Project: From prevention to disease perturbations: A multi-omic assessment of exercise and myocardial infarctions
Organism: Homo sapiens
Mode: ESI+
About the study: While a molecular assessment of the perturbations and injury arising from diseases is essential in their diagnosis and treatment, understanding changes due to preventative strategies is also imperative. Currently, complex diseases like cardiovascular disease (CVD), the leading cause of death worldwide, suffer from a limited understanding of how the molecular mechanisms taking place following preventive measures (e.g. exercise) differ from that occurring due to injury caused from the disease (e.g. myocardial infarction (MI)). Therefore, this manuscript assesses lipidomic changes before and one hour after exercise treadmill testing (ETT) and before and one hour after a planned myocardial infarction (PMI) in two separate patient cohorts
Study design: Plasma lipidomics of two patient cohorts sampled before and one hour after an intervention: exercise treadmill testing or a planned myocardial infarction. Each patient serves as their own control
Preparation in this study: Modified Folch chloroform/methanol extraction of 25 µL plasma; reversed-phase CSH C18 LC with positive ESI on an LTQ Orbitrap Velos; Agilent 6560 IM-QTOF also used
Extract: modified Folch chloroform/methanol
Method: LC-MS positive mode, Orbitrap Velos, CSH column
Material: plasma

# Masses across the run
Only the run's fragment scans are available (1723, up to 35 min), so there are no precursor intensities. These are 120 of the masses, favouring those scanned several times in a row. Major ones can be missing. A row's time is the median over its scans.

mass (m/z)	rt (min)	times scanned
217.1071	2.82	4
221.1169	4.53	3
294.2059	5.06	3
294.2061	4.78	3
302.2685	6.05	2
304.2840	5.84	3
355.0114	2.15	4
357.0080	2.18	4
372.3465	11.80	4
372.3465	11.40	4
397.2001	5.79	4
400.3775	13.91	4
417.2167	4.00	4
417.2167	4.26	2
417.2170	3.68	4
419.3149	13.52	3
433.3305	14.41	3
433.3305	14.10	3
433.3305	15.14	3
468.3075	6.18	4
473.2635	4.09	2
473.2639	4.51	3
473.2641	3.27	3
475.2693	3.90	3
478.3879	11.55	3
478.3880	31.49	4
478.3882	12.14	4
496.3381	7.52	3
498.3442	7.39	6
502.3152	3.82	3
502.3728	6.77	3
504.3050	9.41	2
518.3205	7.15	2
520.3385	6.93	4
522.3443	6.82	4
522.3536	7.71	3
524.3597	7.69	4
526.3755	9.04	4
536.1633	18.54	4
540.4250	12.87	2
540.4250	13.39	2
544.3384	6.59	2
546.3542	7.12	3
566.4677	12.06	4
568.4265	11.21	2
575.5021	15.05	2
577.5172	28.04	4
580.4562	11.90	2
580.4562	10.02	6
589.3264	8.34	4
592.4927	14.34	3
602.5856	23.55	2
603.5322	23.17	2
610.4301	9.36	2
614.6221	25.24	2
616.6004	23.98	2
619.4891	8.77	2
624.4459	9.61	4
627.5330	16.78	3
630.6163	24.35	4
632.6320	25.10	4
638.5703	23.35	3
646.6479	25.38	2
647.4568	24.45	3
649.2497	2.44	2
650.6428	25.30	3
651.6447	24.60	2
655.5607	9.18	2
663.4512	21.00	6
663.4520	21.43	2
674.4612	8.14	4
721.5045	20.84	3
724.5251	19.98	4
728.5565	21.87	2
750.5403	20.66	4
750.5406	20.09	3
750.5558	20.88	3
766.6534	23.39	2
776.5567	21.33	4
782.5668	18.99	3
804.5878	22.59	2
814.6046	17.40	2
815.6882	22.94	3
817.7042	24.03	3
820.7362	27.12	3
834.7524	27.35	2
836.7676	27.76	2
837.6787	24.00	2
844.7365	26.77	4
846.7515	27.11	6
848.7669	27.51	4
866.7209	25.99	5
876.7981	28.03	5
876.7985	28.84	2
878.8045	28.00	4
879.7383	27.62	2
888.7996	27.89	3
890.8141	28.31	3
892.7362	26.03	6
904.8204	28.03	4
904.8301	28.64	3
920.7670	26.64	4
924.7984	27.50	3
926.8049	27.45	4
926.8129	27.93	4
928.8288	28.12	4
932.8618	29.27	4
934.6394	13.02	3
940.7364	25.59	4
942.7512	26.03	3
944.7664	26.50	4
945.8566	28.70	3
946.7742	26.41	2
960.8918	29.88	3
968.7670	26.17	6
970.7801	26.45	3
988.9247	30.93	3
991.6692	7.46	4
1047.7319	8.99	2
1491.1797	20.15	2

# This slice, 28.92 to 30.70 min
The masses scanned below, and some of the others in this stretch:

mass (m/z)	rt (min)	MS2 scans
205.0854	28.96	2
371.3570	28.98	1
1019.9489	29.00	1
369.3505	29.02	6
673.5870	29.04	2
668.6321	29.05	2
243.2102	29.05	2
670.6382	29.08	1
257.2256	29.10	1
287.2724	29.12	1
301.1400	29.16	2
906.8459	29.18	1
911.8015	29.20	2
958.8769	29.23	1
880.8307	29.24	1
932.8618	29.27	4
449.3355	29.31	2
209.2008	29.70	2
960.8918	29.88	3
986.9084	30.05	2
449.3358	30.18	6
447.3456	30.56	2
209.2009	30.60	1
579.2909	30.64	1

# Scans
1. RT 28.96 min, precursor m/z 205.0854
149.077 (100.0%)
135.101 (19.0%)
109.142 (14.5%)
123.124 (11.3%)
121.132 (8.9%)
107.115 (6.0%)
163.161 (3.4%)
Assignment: The ion is C12H13O3+. This scan alone may not settle the call. Some main peaks are unassigned, so the spectrum may be mixed.

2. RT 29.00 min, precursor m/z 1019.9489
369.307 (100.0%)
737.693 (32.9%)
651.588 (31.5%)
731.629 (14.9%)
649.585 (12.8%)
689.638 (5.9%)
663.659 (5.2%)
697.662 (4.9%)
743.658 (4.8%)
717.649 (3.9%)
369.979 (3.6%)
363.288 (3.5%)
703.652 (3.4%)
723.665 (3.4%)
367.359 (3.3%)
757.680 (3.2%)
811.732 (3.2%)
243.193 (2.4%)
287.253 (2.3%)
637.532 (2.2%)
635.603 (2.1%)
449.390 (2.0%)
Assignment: Ion formula probably C72H123O2+. This scan alone may not settle the call. Some main peaks are unassigned, so the spectrum may be mixed.

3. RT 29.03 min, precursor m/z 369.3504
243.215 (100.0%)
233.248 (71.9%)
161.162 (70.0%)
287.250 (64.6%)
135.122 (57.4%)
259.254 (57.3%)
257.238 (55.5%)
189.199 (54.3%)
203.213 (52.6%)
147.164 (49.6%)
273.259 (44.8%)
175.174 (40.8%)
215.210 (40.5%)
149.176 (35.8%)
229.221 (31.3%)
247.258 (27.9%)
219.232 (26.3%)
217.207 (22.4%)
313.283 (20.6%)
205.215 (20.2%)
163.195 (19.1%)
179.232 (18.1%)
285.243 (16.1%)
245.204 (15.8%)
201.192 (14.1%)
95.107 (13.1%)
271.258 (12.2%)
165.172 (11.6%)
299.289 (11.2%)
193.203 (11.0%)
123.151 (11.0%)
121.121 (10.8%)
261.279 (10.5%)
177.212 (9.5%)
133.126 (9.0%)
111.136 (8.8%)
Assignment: Ion formula probably C27H45+. This scan alone may not settle the call. Some main peaks are unassigned, so the spectrum may be mixed.

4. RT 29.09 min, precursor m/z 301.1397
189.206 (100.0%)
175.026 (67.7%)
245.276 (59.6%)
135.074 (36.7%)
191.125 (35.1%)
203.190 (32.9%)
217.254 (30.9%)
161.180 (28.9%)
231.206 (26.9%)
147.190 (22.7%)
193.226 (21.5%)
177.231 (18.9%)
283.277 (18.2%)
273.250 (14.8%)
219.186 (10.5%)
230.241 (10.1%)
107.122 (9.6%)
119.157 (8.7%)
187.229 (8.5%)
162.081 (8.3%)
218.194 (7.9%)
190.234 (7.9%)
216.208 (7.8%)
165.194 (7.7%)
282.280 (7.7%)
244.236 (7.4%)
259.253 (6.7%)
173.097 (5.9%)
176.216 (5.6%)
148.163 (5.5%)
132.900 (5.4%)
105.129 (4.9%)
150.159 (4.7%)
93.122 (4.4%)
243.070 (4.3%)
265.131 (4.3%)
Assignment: Ion formula probably C16H22NaO4+. This scan alone may not settle the call.

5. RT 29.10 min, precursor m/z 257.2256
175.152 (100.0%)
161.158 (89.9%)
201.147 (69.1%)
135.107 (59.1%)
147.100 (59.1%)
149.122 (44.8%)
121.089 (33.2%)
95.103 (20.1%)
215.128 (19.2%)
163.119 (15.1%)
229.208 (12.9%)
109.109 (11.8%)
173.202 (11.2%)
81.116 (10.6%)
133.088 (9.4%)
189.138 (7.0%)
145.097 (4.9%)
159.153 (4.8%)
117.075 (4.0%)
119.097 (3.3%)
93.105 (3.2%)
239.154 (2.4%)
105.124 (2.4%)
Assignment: The ion is C19H29+. This scan alone may not settle the call. Some main peaks are unassigned, so the spectrum may be mixed.

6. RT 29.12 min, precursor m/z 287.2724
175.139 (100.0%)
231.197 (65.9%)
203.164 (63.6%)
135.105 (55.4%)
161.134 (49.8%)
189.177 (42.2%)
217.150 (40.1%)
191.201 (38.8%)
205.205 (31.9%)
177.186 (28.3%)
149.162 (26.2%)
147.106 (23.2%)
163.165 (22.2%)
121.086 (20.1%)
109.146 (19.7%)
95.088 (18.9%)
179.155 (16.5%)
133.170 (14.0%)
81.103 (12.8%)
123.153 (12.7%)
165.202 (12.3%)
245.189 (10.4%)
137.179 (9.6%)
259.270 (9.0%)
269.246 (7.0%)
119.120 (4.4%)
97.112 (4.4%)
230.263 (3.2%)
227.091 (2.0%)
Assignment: The ion is C21H35+. This scan alone may not settle the call. Some main peaks are unassigned, so the spectrum may be mixed.

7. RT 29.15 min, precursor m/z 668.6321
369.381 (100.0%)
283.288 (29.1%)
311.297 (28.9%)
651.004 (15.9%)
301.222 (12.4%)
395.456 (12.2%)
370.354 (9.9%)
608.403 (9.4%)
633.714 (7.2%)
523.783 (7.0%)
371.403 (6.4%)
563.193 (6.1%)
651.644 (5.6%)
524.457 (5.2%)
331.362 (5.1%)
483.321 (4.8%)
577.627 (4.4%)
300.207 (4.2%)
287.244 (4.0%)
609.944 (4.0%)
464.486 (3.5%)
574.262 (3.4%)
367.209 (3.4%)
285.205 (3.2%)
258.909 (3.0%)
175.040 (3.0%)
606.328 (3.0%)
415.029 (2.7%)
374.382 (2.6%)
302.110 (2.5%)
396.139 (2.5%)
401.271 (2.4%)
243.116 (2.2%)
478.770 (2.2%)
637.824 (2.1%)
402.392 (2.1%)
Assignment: Ion formula probably C45H82NO2+. This scan alone may not settle the call.

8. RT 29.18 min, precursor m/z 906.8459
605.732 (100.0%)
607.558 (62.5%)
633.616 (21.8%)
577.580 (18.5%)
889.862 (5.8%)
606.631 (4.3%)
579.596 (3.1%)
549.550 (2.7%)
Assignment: Ion formula probably C57H112NO6+.

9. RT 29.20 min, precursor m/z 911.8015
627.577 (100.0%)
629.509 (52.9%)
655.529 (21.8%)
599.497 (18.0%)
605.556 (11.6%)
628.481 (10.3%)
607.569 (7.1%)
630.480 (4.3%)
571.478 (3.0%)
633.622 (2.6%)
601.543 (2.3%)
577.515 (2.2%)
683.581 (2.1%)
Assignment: The ion is C57H108NaO6+. This scan alone may not settle the call.

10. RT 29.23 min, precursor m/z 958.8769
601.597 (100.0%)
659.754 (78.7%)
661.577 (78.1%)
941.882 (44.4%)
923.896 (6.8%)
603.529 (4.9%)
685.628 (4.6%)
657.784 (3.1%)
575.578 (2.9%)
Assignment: The ion is C61H116NO6+.

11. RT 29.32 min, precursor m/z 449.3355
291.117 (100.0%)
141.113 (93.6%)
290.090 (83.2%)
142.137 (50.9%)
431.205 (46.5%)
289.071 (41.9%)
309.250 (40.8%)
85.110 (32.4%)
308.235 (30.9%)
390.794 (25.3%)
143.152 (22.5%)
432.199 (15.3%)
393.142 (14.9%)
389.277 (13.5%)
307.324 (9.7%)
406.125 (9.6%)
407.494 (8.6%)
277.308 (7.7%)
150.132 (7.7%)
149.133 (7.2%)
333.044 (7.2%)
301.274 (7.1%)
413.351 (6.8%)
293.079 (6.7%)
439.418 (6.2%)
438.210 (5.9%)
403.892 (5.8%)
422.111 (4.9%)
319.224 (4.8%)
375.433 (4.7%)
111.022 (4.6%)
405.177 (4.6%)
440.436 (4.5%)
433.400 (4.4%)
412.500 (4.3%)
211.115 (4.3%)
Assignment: Ion formula probably C26H45N2O4+. This scan alone may not settle the call. Some main peaks are unassigned, so the spectrum may be mixed.

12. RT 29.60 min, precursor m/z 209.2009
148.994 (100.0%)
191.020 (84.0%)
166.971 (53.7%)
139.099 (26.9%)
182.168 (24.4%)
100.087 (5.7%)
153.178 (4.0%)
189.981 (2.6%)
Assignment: The ion is C13H25N2+. This scan alone may not settle the call. Some main peaks are unassigned, so the spectrum may be mixed.

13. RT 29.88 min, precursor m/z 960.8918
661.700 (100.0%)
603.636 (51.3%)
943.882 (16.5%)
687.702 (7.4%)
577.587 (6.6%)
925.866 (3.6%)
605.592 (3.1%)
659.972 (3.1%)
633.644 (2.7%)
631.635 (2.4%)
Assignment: Ion formula probably C61H118NO6+.

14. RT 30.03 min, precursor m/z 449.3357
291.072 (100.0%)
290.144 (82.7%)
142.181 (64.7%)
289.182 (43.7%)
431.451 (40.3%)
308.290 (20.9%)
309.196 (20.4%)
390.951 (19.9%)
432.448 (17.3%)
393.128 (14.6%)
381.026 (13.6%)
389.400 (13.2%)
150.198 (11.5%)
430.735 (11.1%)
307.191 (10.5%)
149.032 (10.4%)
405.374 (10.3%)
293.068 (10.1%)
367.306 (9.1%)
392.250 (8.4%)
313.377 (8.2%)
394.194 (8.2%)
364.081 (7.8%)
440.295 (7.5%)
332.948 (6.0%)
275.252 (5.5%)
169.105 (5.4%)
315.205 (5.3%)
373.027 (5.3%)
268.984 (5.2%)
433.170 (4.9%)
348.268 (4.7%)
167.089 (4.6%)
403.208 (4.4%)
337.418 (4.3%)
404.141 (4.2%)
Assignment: Ion formula probably C26H45N2O4+. This scan alone may not settle the call. Some main peaks are unassigned, so the spectrum may be mixed.

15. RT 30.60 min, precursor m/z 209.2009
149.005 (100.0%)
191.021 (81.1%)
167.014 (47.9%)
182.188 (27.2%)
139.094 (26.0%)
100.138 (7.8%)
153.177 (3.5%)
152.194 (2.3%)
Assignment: Reads as siloxane background ion. This scan alone may not settle the call. Estimated probability 0.82.

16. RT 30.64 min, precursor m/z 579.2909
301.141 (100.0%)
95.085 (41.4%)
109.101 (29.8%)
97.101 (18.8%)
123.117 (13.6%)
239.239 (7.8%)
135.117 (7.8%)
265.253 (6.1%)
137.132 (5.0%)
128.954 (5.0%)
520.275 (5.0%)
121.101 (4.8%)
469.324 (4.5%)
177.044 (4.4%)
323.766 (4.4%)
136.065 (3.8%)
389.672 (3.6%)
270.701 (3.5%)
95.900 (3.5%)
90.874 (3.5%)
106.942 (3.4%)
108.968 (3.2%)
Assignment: Ion formula probably C32H44NaO8+. Estimated probability 0.59.
Assigned peaks:
  301.141 C16H22NaO4+
  265.253 C18H33O+
  137.132 C10H17+
  135.117 C10H15+
  123.117 C9H15+
  121.101 C9H13+
  109.101 C8H13+
  97.101 C7H13+
  95.085 C7H11+

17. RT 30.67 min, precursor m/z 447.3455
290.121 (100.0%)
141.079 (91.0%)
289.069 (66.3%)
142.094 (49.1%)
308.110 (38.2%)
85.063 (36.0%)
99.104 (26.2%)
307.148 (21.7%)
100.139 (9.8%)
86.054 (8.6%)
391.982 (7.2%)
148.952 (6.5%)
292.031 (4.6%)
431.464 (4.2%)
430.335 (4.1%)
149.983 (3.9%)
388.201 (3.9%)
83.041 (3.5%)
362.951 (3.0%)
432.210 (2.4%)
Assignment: Ion formula probably C28H47O4+. Some main peaks are unassigned, so the spectrum may be mixed.

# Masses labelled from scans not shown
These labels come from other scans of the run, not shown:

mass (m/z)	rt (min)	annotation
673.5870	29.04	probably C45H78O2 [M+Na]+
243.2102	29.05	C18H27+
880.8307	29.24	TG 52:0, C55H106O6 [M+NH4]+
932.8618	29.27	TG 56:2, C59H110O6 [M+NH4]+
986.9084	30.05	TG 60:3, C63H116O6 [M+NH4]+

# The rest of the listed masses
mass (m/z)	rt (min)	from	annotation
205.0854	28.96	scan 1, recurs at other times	probably C12H13O3+ (the spectrum may be mixed) (perhaps background, or a peak's tail)
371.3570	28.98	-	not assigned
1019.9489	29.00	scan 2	tentatively C72H123O2+ (the spectrum may be mixed)
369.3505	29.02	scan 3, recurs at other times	tentatively C27H45+ (the spectrum may be mixed) (perhaps background, or a peak's tail)
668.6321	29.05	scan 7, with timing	probably [M+NH4]+ of the molecule that gives 673.5870 (C45H78O2)
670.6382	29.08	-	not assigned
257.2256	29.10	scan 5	probably C19H29+ (the spectrum may be mixed)
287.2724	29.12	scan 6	probably C21H35+ (the spectrum may be mixed)
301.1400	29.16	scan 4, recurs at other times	tentatively C16H22NaO4+ (perhaps background, or a peak's tail)
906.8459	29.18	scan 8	tentatively C57H112NO6+
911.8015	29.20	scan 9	probably C57H108NaO6+
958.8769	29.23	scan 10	probably C61H116NO6+
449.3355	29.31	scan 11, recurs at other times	tentatively C26H45N2O4+ (the spectrum may be mixed) (perhaps background, or a peak's tail)
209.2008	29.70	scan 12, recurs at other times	probably C13H25N2+ (the spectrum may be mixed) (perhaps background, or a peak's tail)
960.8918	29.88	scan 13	tentatively C61H118NO6+
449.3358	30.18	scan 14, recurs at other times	tentatively C26H45N2O4+ (the spectrum may be mixed) (perhaps background, or a peak's tail)
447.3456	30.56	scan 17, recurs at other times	tentatively C28H47O4+ (the spectrum may be mixed) (perhaps background, or a peak's tail)
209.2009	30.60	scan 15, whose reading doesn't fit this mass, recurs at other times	not assigned (perhaps background, or a peak's tail)
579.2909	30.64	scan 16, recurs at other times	tentatively C32H44NaO8+ (perhaps background, or a peak's tail)

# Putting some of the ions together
- At 29.04 min, 2 masses probably come from one molecule, C45H78O2: 673.5870 [M+Na]+ and 668.6321 [M+NH4]+.